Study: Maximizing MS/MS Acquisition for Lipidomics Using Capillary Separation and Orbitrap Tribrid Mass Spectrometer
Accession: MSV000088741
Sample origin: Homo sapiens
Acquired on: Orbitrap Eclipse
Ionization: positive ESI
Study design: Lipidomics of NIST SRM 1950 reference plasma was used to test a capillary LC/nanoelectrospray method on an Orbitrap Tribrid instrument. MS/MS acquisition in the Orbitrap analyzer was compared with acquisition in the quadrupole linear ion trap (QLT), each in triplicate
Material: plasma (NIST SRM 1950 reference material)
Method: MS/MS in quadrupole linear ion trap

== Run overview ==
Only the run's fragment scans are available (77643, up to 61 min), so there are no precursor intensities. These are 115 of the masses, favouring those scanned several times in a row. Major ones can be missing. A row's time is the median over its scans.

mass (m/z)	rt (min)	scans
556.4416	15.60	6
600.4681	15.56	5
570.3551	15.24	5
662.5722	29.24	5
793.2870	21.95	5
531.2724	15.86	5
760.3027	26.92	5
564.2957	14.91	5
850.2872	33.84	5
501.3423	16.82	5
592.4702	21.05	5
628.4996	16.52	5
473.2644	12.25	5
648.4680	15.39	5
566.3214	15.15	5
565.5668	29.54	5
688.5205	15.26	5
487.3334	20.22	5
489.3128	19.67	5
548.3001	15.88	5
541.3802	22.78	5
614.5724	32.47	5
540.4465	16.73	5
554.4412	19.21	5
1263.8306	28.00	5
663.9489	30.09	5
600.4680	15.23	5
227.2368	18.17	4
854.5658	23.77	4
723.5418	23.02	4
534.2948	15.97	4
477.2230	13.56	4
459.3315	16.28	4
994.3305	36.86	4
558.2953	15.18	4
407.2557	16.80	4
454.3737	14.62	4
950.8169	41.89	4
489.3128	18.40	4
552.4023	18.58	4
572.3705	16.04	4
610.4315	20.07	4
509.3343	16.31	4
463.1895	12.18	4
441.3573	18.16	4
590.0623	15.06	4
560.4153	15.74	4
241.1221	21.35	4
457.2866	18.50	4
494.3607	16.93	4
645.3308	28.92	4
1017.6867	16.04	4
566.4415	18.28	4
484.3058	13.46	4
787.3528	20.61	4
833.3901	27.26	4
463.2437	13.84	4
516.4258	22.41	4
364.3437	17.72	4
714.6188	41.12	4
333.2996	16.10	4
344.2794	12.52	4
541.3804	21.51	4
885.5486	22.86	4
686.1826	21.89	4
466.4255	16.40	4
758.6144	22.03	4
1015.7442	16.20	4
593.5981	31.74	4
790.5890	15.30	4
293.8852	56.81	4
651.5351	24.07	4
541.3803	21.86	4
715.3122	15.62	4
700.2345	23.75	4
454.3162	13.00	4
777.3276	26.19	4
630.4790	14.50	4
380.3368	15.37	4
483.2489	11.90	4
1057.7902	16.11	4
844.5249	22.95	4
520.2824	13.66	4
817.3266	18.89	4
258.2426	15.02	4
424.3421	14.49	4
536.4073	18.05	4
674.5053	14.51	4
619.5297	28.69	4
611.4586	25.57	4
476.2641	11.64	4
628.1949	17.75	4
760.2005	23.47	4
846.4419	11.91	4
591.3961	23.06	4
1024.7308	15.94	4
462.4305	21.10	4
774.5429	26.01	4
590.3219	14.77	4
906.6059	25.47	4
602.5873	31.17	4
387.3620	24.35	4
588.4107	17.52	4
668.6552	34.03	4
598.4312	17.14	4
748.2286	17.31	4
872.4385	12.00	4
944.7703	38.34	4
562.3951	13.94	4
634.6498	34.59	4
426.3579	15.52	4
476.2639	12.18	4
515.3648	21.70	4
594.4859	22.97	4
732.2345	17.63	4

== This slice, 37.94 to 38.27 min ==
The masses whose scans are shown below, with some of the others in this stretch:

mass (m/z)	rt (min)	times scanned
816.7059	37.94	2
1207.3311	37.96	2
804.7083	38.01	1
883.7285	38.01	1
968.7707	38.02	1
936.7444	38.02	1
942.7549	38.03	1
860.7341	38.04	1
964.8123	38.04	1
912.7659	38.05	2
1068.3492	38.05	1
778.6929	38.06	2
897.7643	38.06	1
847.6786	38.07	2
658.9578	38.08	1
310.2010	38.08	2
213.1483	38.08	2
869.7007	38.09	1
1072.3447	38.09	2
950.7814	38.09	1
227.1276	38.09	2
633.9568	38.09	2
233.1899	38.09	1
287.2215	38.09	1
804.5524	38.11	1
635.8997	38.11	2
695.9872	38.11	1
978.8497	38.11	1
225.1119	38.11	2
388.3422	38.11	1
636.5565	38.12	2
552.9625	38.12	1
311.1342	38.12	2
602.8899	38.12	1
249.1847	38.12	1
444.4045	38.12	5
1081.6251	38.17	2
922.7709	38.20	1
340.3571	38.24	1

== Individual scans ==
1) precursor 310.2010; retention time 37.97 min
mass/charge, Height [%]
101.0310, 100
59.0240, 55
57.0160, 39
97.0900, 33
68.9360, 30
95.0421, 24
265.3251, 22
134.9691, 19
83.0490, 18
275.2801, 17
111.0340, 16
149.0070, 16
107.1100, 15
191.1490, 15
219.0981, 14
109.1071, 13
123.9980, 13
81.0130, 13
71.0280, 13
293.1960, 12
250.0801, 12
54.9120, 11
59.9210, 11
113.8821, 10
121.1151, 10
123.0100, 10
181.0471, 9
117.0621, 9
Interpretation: Tentative composition C17H28NO4+. Much of the strong signal is not assigned to this ion.

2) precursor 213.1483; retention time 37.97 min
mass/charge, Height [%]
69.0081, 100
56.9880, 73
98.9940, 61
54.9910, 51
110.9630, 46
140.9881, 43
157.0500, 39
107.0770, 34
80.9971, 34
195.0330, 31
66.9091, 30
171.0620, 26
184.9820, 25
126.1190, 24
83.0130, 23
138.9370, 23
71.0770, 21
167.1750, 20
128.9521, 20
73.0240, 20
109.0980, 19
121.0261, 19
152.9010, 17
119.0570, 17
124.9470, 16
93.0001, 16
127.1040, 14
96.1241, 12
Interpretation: Unknown.

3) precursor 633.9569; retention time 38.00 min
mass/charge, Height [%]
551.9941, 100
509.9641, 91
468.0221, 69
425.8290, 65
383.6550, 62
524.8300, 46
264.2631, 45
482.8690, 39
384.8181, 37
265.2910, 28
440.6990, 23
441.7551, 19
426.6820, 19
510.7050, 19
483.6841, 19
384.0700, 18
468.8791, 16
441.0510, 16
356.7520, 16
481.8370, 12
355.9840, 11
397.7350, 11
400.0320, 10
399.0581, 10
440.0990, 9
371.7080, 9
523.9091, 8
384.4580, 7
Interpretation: Likely inorganic or metal-containing ion.

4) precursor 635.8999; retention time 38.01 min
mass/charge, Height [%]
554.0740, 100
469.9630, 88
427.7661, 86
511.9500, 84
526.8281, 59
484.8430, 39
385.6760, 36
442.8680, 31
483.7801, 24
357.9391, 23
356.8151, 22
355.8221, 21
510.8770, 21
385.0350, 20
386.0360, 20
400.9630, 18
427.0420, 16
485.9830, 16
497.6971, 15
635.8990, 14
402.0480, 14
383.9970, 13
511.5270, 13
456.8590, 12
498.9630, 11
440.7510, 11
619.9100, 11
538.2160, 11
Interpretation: Likely inorganic or metal-containing ion.

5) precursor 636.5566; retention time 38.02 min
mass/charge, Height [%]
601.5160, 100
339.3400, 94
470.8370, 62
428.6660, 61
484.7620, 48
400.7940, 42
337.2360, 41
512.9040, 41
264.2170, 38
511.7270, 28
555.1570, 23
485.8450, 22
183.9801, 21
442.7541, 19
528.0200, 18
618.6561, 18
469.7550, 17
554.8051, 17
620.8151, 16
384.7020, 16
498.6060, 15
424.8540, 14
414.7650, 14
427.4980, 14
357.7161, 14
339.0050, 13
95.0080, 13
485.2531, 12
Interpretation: Tentative composition C39H74NO5+. Much of the strong signal is not assigned to this ion.

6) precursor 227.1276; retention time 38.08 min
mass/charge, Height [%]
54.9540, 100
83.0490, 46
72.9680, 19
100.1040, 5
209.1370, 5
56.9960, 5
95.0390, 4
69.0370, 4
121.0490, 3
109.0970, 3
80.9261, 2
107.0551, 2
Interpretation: Ion formula C12H19O4+; adduct and structure open. This scan alone may not settle the call. Much of the strong signal is not assigned to this ion.

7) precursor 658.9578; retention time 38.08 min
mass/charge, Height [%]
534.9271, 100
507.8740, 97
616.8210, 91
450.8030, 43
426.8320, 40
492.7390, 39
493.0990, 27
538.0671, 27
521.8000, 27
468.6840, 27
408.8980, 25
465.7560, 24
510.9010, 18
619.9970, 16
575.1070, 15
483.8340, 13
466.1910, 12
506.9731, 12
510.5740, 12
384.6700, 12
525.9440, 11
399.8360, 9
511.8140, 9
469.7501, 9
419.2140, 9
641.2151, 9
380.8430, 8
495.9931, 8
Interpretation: Likely inorganic or metal-containing ion.

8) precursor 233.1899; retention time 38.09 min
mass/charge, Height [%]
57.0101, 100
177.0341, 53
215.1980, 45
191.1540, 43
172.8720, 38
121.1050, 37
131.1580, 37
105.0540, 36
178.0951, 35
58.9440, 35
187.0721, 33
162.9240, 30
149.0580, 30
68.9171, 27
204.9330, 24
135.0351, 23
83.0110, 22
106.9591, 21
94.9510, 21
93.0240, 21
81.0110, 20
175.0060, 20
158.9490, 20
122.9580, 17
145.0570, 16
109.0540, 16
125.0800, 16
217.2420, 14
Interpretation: Tentative composition C16H25O+. Much of the strong signal is not assigned to this ion.

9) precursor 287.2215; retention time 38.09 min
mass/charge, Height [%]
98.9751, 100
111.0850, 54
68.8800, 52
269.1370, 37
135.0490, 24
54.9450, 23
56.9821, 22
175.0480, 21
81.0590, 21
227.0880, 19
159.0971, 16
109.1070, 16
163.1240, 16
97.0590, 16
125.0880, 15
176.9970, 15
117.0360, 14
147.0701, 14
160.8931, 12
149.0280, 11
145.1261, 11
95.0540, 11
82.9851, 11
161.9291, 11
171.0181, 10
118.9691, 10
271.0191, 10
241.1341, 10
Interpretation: Tentative composition C16H31O4+. Much of the strong signal is not assigned to this ion.

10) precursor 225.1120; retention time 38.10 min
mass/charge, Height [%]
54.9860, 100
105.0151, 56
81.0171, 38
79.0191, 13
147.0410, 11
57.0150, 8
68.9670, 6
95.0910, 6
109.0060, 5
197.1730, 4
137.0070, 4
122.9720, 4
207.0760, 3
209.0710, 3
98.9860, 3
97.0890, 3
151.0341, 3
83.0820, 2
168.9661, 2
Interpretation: Ion formula C12H17O4+; adduct and structure open. This scan alone may not settle the call.

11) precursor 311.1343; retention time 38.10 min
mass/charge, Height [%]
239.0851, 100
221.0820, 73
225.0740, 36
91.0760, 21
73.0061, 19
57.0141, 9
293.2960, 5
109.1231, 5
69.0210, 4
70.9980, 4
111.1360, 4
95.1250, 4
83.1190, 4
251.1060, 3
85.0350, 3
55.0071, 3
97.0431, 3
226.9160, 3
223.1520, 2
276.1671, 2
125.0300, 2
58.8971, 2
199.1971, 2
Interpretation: Likely siloxane background ion. This scan alone may not settle the call.

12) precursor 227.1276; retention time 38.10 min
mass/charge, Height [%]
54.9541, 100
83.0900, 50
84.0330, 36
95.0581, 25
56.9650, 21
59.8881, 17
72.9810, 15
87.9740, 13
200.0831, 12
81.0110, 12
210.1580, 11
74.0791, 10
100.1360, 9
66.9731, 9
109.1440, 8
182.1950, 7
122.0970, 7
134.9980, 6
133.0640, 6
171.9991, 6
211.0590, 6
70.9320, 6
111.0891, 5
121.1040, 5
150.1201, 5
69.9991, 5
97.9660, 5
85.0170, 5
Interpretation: Ion formula C12H19O4+; adduct and structure open. This scan alone may not settle the call. Much of the strong signal is not assigned to this ion.

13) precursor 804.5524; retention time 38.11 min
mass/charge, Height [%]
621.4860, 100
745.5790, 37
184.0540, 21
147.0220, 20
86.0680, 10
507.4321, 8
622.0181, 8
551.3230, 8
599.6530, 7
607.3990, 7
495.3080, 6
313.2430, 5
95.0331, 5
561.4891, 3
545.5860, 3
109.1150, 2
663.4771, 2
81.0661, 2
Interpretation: Tentative composition C44H80NNaO8P+. Class: Glycerophospholipids.
Peaks:
  621.4860 = C41H65O4+
  95.0331 = C2H7O4+

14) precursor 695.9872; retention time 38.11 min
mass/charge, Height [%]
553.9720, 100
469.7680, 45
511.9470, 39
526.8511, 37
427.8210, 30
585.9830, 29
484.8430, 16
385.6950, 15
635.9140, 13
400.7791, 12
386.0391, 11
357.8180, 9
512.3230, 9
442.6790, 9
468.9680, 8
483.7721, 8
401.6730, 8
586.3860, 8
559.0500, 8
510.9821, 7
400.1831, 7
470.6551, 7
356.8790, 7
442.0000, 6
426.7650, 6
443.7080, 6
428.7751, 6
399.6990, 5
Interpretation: Likely inorganic or metal-containing ion.

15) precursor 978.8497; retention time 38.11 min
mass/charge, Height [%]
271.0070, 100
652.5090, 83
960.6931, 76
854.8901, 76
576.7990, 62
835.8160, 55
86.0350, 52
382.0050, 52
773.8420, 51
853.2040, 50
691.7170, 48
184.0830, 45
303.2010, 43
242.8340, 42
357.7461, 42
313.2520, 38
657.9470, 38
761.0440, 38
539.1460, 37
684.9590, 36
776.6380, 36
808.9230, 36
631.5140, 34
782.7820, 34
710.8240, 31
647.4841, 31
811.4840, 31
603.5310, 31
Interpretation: Tentative composition C63H112NO6+. Much of the strong signal is not assigned to this ion.

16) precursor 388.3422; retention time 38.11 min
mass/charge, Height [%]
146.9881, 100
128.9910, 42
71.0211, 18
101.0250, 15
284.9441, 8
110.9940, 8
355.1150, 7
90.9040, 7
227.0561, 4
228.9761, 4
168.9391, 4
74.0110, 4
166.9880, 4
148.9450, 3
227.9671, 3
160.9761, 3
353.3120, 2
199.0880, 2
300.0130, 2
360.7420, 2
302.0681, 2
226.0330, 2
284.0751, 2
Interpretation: Tentative composition C22H46NO4+. Much of the strong signal is not assigned to this ion.

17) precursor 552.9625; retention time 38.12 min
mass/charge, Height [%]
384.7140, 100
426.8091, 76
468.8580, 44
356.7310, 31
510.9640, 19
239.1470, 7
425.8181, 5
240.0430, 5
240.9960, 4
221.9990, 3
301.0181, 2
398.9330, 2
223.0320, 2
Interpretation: Likely inorganic or metal-containing ion.

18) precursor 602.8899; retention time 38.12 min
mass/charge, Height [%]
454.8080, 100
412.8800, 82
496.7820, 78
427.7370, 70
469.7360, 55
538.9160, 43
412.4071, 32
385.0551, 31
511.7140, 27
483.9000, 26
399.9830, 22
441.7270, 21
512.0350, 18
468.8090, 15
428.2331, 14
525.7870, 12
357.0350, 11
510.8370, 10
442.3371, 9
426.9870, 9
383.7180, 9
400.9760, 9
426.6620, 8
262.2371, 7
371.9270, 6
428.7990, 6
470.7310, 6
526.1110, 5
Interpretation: Likely inorganic or metal-containing ion.

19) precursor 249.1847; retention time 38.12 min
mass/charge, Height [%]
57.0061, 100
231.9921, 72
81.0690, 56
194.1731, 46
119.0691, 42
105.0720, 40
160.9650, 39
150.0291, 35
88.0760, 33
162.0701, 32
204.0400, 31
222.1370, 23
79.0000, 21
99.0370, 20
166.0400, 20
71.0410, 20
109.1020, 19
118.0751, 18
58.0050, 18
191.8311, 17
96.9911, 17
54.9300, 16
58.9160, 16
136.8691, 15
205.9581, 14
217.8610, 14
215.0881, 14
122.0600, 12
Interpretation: Tentative composition C16H25O2+. Much of the strong signal is not assigned to this ion.

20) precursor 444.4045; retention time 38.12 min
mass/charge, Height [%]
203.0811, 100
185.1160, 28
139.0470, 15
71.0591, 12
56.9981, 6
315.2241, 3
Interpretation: Tentative composition C26H54NO4+. Much of the strong signal is not assigned to this ion.

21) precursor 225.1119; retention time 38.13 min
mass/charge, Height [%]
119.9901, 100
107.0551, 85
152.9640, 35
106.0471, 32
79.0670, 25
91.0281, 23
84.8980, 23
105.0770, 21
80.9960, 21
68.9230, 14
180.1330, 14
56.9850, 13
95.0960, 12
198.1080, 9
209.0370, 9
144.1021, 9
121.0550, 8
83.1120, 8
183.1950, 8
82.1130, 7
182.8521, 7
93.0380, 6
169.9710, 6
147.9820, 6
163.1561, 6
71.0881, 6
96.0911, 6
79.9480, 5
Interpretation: Ion formula C12H17O4+; adduct and structure open. This scan alone may not settle the call. Much of the strong signal is not assigned to this ion.

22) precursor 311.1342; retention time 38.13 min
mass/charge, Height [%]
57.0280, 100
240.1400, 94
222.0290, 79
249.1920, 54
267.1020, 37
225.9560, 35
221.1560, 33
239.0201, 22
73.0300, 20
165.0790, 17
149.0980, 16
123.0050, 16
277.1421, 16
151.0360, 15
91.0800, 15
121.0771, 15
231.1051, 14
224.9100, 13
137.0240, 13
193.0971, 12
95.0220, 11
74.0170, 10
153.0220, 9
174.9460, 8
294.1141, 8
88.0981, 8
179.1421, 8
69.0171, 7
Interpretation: Likely siloxane background ion. This scan alone may not settle the call.

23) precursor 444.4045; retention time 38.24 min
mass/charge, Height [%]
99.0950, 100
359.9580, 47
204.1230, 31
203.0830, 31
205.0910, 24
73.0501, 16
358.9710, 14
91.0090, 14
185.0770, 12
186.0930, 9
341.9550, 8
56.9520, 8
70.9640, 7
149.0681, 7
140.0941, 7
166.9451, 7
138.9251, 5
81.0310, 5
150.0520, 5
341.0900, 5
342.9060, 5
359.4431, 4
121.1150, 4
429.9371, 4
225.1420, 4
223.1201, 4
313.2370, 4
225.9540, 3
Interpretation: Ion formula C26H54NO4+; adduct and structure open. This scan alone may not settle the call. Much of the strong signal is not assigned to this ion.

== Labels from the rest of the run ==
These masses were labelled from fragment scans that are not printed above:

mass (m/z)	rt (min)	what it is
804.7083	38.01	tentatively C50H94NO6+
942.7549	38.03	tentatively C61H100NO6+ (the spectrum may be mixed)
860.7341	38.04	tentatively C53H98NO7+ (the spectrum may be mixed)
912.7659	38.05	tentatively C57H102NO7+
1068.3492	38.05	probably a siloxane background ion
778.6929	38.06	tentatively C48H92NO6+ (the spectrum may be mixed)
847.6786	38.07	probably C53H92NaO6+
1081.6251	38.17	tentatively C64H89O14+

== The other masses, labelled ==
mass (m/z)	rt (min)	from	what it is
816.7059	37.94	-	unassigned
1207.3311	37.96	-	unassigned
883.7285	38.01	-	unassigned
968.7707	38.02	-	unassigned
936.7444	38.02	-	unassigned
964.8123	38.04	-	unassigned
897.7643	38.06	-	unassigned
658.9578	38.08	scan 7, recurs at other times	probably an inorganic or metal-containing ion (perhaps background, or a peak's tail)
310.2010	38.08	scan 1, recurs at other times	tentatively C17H28NO4+ (the spectrum may be mixed) (perhaps background, or a peak's tail)
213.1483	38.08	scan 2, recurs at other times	unassigned (perhaps background, or a peak's tail)
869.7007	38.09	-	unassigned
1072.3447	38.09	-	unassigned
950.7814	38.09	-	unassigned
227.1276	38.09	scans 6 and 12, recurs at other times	probably C12H19O4+ (the spectrum may be mixed) (perhaps background, or a peak's tail)
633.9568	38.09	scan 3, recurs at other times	probably an inorganic or metal-containing ion (perhaps background, or a peak's tail)
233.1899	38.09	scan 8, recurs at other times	tentatively C16H25O+ (the spectrum may be mixed) (perhaps background, or a peak's tail)
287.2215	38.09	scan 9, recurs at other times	tentatively C16H31O4+ (the spectrum may be mixed) (perhaps background, or a peak's tail)
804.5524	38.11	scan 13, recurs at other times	tentatively C44H80NNaO8P+ (perhaps background, or a peak's tail)
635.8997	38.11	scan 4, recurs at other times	probably an inorganic or metal-containing ion (perhaps background, or a peak's tail)
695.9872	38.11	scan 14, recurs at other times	probably an inorganic or metal-containing ion (perhaps background, or a peak's tail)
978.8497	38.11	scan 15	tentatively C63H112NO6+ (the spectrum may be mixed)
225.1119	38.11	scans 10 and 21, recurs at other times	probably C12H17O4+ (perhaps background, or a peak's tail)
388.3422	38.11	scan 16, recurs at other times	tentatively C22H46NO4+ (the spectrum may be mixed) (perhaps background, or a peak's tail)
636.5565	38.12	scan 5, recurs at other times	tentatively C39H74NO5+ (the spectrum may be mixed) (perhaps background, or a peak's tail)
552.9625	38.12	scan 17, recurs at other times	probably an inorganic or metal-containing ion (perhaps background, or a peak's tail)
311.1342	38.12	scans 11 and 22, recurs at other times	probably a siloxane background ion (perhaps background, or a peak's tail)
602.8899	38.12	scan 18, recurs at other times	probably an inorganic or metal-containing ion (perhaps background, or a peak's tail)
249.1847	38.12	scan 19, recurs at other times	tentatively C16H25O2+ (the spectrum may be mixed) (perhaps background, or a peak's tail)
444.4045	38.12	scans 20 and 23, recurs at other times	tentatively C26H54NO4+ (the spectrum may be mixed) (perhaps background, or a peak's tail)
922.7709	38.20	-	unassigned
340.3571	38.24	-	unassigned